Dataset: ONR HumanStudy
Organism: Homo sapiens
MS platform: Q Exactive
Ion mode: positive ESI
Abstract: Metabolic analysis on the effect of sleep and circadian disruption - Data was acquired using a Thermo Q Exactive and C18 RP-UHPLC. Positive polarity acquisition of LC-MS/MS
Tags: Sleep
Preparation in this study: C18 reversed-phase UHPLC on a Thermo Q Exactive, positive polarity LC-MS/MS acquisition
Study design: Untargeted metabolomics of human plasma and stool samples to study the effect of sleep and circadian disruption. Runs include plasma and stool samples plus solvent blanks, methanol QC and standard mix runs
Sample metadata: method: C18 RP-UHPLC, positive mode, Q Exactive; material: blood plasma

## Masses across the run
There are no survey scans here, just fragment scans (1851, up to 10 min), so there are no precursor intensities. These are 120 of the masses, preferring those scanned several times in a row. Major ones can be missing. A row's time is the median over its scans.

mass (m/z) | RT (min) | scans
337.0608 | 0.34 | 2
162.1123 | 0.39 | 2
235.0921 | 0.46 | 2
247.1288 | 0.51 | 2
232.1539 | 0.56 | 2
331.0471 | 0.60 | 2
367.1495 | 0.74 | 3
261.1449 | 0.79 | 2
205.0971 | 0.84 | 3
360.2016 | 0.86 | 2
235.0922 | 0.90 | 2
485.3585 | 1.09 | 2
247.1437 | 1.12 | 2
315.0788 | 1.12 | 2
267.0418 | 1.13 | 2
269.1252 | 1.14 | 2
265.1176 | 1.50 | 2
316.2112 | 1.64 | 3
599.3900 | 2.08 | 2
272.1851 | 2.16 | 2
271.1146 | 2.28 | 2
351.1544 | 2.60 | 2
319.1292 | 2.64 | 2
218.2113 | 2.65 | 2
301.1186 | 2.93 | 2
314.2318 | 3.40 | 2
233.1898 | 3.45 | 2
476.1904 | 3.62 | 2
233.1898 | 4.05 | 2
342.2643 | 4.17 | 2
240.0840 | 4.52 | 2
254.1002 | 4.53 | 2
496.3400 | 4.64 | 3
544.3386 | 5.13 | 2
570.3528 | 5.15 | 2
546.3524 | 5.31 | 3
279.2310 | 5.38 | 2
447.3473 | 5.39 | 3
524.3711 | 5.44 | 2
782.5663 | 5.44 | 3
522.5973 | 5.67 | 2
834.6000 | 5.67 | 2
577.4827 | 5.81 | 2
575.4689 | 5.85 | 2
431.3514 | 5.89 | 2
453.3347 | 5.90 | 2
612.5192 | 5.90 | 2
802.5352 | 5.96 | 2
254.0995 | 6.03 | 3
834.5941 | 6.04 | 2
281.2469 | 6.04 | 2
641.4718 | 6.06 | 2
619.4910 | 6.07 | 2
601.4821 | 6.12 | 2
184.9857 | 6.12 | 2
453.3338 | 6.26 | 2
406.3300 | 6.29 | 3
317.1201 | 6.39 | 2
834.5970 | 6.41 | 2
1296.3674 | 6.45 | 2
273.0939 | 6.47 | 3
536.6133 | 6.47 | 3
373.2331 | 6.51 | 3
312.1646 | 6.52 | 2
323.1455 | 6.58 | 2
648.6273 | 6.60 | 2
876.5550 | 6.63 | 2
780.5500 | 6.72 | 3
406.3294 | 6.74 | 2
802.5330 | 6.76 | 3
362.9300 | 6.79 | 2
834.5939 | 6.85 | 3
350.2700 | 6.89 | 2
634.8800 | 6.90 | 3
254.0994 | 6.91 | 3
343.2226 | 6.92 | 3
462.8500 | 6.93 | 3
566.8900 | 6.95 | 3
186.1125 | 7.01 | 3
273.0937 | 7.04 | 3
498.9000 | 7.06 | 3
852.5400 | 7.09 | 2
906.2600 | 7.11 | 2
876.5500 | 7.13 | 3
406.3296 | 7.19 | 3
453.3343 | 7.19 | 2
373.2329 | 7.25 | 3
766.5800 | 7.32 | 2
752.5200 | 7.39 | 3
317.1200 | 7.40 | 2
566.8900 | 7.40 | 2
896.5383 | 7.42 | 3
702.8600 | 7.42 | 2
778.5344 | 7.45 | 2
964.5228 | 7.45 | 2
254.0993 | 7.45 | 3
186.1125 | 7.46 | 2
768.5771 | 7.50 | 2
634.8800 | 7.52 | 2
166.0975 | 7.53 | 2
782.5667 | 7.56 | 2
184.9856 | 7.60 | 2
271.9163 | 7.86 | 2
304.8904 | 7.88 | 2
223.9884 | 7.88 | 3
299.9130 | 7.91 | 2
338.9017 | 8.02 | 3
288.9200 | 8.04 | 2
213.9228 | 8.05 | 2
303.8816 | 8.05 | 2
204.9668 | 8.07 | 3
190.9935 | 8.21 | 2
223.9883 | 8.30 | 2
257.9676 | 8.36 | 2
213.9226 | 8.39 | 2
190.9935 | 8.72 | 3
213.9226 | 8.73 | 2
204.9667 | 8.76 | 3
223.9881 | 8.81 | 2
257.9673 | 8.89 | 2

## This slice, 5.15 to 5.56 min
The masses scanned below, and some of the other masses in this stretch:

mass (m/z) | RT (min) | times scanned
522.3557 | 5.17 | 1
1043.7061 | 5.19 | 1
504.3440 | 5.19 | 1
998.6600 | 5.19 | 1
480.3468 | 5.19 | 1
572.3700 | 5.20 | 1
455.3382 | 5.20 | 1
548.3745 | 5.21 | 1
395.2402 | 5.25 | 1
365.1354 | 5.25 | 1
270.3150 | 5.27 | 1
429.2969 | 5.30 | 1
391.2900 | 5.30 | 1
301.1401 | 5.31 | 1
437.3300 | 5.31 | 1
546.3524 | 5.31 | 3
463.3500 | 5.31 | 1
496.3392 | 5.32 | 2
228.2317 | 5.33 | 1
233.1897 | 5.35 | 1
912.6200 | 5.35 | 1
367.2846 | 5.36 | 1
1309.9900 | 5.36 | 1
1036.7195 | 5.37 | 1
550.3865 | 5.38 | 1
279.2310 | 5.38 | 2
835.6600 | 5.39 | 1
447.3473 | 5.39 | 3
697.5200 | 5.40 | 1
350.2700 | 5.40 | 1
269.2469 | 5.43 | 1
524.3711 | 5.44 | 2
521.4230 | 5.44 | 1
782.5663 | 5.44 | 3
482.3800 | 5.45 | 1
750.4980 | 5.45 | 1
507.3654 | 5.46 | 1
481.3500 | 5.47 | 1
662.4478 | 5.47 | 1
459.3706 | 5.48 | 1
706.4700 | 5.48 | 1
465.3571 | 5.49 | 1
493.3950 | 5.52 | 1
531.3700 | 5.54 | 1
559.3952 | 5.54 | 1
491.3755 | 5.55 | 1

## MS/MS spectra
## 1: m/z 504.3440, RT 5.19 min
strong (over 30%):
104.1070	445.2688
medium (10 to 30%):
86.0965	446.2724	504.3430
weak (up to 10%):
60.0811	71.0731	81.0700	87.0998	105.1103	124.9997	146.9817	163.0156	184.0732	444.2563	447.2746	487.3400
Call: A weak lead: LPC O-16:0, C24H52NO6P, [M+Na]+.
Fragment ions:
86.0965 C5H12N+
104.1070 C5H14NO+
146.9817 C2H5NaO4P+
445.2688 C21H43NaO6P+ loss of C3H9N
504.3430 C24H52NNaO6P+ precursor

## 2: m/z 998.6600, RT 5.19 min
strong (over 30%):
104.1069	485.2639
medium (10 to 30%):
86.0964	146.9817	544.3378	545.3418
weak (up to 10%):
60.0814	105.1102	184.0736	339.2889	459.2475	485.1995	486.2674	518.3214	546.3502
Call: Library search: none. No confident formula. Fragments with one fitting formula: 104.1069 C5H14NO+, 86.0964 C5H12N+.

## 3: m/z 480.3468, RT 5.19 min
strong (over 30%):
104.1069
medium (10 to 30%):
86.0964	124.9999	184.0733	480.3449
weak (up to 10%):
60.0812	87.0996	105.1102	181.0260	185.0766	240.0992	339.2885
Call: Best ion formula, uncertain: C24H51NO6P+. A better scan would help confirm this.
Fragment ions:
60.0812 C3H10N+
86.0964 C5H12N+
104.1069 C5H14NO+
124.9999 C2H6O4P+
181.0260 C5H10O5P+
184.0733 C5H15NO4P+
240.0992 C8H19NO5P+
480.3449 C24H51NO6P+ precursor

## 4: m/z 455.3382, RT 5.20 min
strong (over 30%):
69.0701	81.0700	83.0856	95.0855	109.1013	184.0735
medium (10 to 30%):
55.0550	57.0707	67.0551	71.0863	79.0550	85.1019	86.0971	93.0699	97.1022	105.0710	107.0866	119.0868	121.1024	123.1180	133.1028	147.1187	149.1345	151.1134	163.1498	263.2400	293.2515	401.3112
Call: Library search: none. No confident formula. Fragments with one fitting formula: 109.1013 C8H13+, 107.0866 C8H11+, 105.0710 C8H9+, 97.1022 C7H13+, 95.0855 C7H11+, 93.0699 C7H9+, 86.0971 C5H12N+, 85.1019 C6H13+, 83.0856 C6H11+, 81.0700 C6H9+, 79.0550 C6H7+, 71.0863 C5H11+, 69.0701 C5H9+, 67.0551 C5H7+, 57.0707 C4H9+, 55.0550 C4H7+.

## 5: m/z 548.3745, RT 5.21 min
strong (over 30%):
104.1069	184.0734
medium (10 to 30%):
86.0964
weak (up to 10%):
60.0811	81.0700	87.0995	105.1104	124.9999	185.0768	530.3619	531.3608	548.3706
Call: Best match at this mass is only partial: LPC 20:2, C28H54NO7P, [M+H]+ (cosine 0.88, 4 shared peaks). No confident formula. Fragments with one fitting formula: 104.1069 C5H14NO+, 86.0964 C5H12N+.

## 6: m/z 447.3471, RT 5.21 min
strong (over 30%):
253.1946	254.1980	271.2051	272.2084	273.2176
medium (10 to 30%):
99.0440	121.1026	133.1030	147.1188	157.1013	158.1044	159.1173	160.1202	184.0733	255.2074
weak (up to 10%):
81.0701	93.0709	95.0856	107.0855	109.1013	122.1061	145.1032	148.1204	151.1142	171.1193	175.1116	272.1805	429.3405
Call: Best ion formula, uncertain: C28H47O4+. Some main peaks are unassigned, so the spectrum may be mixed.

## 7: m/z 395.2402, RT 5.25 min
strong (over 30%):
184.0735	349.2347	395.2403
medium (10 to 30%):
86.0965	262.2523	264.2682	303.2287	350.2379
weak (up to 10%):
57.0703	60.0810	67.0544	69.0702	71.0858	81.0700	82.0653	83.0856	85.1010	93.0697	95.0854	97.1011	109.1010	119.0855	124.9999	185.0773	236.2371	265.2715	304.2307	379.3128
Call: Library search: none. No confident formula. Losses from the precursor: CH2O2 to 349.2347. Fragments with one fitting formula: 119.0855 C9H11+, 86.0965 C5H12N+, 81.0700 C6H9+, 57.0703 C4H9+.

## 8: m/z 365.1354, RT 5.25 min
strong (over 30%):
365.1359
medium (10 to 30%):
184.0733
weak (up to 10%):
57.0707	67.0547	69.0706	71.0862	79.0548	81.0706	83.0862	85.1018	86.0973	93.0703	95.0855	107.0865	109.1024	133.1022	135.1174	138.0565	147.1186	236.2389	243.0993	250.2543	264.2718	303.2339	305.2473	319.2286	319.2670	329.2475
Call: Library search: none. No confident formula. Fragments with one fitting formula: 135.1174 C10H15+, 133.1022 C10H13+, 107.0865 C8H11+, 95.0855 C7H11+, 93.0703 C7H9+, 86.0973 C5H12N+, 85.1018 C6H13+, 83.0862 C6H11+, 81.0706 C6H9+, 79.0548 C6H7+, 71.0862 C5H11+, 69.0706 C5H9+, 67.0547 C5H7+, 57.0707 C4H9+.

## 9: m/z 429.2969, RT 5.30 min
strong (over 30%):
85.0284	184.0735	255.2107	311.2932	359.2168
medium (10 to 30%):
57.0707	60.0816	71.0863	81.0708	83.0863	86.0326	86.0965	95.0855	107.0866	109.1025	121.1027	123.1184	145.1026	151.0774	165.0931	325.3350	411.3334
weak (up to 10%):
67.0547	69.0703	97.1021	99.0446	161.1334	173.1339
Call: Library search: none. No confident formula. Fragments with one fitting formula: 161.1334 C12H17+, 107.0866 C8H11+, 99.0446 C5H7O2+, 97.1021 C7H13+, 95.0855 C7H11+, 86.0965 C5H12N+, 85.0284 C4H5O2+, 83.0863 C6H11+, 81.0708 C6H9+, 71.0863 C5H11+, 69.0703 C5H9+, 67.0547 C5H7+, 60.0816 C3H10N+, 57.0707 C4H9+.

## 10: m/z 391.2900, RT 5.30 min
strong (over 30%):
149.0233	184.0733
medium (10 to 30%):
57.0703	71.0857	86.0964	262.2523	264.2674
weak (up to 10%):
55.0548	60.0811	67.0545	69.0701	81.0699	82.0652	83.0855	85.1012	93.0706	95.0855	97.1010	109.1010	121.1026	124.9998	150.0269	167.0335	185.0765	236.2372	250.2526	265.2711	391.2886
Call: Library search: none. No confident formula. Fragments with one fitting formula: 95.0855 C7H11+, 86.0964 C5H12N+, 81.0699 C6H9+, 71.0857 C5H11+, 69.0701 C5H9+, 57.0703 C4H9+.

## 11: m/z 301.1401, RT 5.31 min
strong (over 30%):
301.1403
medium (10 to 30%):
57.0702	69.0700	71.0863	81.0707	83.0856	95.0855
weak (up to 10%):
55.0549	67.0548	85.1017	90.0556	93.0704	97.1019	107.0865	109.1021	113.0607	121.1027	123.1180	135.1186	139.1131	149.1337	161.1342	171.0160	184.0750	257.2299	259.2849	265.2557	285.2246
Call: C16H22NaO4+; most likely C16H22O4 as [M+Na]+. No structure assigned.
Fragment ions:
55.0549 C4H7+
57.0702 C4H9+
67.0548 C5H7+
69.0700 C5H9+
71.0863 C5H11+
81.0707 C6H9+
83.0856 C6H11+
85.1017 C6H13+
93.0704 C7H9+
95.0855 C7H11+
97.1019 C7H13+
107.0865 C8H11+
109.1021 C8H13+
113.0607 C6H9O2+
123.1180 C9H15+
301.1403 C16H22NaO4+ precursor

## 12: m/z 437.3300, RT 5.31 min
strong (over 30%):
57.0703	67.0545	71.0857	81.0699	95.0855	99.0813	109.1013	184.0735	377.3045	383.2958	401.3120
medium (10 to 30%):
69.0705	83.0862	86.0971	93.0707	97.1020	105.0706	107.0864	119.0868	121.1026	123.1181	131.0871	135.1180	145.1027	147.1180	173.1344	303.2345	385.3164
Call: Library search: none. No confident formula. Fragments with one fitting formula: 147.1180 C11H15+, 135.1180 C10H15+, 109.1013 C8H13+, 107.0864 C8H11+, 105.0706 C8H9+, 99.0813 C6H11O+, 97.1020 C7H13+, 95.0855 C7H11+, 93.0707 C7H9+, 86.0971 C5H12N+, 83.0862 C6H11+, 81.0699 C6H9+, 71.0857 C5H11+, 69.0705 C5H9+, 67.0545 C5H7+, 57.0703 C4H9+.

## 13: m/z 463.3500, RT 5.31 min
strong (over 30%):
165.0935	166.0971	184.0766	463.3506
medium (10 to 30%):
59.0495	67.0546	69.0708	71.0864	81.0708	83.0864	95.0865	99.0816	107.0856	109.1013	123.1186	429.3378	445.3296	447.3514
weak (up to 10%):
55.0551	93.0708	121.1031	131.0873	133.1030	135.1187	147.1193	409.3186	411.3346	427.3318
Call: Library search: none. No confident formula. Losses from the precursor: 3 H2O to 409.3186. Fragments with one fitting formula: 109.1013 C8H13+, 107.0856 C8H11+, 99.0816 C6H11O+, 95.0865 C7H11+, 93.0708 C7H9+, 83.0864 C6H11+, 81.0708 C6H9+, 71.0864 C5H11+, 69.0708 C5H9+, 67.0546 C5H7+, 59.0495 C3H7O+, 55.0551 C4H7+.

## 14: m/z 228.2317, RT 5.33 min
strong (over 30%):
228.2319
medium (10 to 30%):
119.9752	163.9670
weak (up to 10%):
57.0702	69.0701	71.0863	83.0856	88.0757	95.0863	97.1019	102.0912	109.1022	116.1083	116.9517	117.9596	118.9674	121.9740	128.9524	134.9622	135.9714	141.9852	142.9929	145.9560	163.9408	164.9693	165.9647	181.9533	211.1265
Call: Composition C14H30NO+; not identified further. A better scan would help confirm this.

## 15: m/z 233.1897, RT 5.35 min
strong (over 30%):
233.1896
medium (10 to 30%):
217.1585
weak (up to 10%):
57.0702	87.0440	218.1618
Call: C16H25O+; most likely C16H24O as [M+H]+. No structure assigned.
Fragment ions:
57.0702 C4H9+
217.1585 C15H21O+ loss of CH4
233.1896 C16H25O+ precursor

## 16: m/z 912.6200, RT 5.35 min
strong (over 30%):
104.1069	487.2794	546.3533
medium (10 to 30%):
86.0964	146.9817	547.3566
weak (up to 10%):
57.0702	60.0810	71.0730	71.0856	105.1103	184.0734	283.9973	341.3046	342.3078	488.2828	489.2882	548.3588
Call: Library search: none. No confident formula. Fragments with one fitting formula: 104.1069 C5H14NO+, 86.0964 C5H12N+.

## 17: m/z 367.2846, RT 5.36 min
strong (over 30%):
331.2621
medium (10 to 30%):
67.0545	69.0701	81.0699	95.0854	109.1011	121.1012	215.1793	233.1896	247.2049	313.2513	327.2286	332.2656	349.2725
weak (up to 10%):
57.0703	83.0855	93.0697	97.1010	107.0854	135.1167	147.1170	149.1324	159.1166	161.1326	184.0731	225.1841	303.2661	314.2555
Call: C22H39O4+; most likely C22H38O4 as [M+H]+. No structure assigned.
Fragment ions:
57.0703 C4H9+
67.0545 C5H7+
69.0701 C5H9+
81.0699 C6H9+
83.0855 C6H11+
93.0697 C7H9+
95.0854 C7H11+
97.1010 C7H13+
107.0854 C8H11+
109.1011 C8H13+
121.1012 C9H13+
135.1167 C10H15+
147.1170 C11H15+
149.1324 C11H17+
159.1166 C12H15+
161.1326 C12H17+
225.1841 C14H25O2+
233.1896 C16H25O+
247.2049 C17H27O+
303.2661 C21H35O+ loss of CH2O2 + H2O
313.2513 C22H33O+ loss of 3 H2O
331.2621 C22H35O2+ loss of 2 H2O
349.2725 C22H37O3+ loss of H2O
Ranked candidates for C22H38O4 [M+H]+:
7-[2-(3-hydroxydec-1-enyl)-5-oxocyclopentyl]heptanoic acid, CCCCCCCC(O)C=CC1CCC(=O)C1CCCCCCC(=O)O: 0.08
CCCCCC(O)C=CC1CCC(=O)C1CCCCC(C)(C)CC(=O)O: 0.06
CCCCC(C)(C)C=CCC1C(O)CC(=O)C1CCCCCCC(=O)O: 0.05
CCCCCCC(O)C=CC1CCC(=O)C1CCCCCCCC(=O)O: 0.04
something else: 0.77

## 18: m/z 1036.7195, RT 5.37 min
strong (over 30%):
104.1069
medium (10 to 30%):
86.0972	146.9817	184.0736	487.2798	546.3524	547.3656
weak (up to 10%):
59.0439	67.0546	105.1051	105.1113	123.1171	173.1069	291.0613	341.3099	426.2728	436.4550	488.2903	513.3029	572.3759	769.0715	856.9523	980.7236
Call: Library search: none. No confident formula. Fragments with one fitting formula: 104.1069 C5H14NO+, 86.0972 C5H12N+.

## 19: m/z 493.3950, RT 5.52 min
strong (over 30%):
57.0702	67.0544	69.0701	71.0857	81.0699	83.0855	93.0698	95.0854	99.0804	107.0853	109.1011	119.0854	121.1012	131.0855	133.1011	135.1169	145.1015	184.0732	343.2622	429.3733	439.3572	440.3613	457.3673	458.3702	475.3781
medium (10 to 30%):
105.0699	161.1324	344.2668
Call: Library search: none. No confident formula. Fragments with one fitting formula: 161.1324 C12H17+, 145.1015 C11H13+, 135.1169 C10H15+, 133.1011 C10H13+, 131.0855 C10H11+, 121.1012 C9H13+, 119.0854 C9H11+, 109.1011 C8H13+, 107.0853 C8H11+, 105.0699 C8H9+, 95.0854 C7H11+, 93.0698 C7H9+, 83.0855 C6H11+, 81.0699 C6H9+, 71.0857 C5H11+, 69.0701 C5H9+, 67.0544 C5H7+, 57.0702 C4H9+.

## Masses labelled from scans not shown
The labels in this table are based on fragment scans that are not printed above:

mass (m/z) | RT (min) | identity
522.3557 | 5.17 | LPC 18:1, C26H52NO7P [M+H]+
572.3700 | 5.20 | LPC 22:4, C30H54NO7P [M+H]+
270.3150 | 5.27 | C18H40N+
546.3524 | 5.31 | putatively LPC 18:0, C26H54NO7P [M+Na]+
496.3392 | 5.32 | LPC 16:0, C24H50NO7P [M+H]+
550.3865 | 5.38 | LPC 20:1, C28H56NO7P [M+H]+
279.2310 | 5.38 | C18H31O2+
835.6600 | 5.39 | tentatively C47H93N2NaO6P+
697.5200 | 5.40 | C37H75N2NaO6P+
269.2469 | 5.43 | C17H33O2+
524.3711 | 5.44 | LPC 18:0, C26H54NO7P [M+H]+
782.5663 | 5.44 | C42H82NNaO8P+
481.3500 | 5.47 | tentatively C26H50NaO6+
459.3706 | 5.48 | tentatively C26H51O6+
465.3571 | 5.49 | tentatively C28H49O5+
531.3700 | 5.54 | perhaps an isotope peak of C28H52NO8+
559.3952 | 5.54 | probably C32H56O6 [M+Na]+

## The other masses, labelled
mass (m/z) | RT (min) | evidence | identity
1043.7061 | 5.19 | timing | probably [2M+H]+ of the molecule that gives 522.3557 (LPC 18:1)
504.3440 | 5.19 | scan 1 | tentatively LPC O-16:0, C24H52NO6P [M+Na]+
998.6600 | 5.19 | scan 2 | not assigned
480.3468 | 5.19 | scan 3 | tentatively C24H51NO6P+
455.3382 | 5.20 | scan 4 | not assigned
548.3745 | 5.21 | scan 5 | not assigned
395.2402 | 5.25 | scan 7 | not assigned
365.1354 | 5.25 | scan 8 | not assigned
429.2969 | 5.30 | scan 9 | not assigned
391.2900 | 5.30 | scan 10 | not assigned
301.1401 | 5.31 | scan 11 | probably C16H22O4 [M+Na]+
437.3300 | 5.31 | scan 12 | not assigned
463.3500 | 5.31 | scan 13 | not assigned
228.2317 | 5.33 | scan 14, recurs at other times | probably C14H30NO+ (perhaps background, or a peak's tail)
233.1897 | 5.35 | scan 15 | probably C16H24O [M+H]+
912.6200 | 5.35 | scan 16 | not assigned
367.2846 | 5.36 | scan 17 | probably C22H38O4 [M+H]+
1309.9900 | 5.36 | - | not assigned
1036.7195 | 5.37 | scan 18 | not assigned
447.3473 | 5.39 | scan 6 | tentatively C28H47O4+ (the spectrum may be mixed)
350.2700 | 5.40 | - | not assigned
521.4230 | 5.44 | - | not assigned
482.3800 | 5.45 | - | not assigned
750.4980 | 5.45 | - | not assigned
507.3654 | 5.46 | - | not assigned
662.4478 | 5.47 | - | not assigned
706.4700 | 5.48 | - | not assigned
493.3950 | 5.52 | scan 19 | not assigned
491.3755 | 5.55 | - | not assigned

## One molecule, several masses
- At 5.17 min, 2 masses probably come from one molecule, LPC 18:1 (C26H52NO7P): 522.3557 [M+H]+ and 1043.7061 [2M+H]+.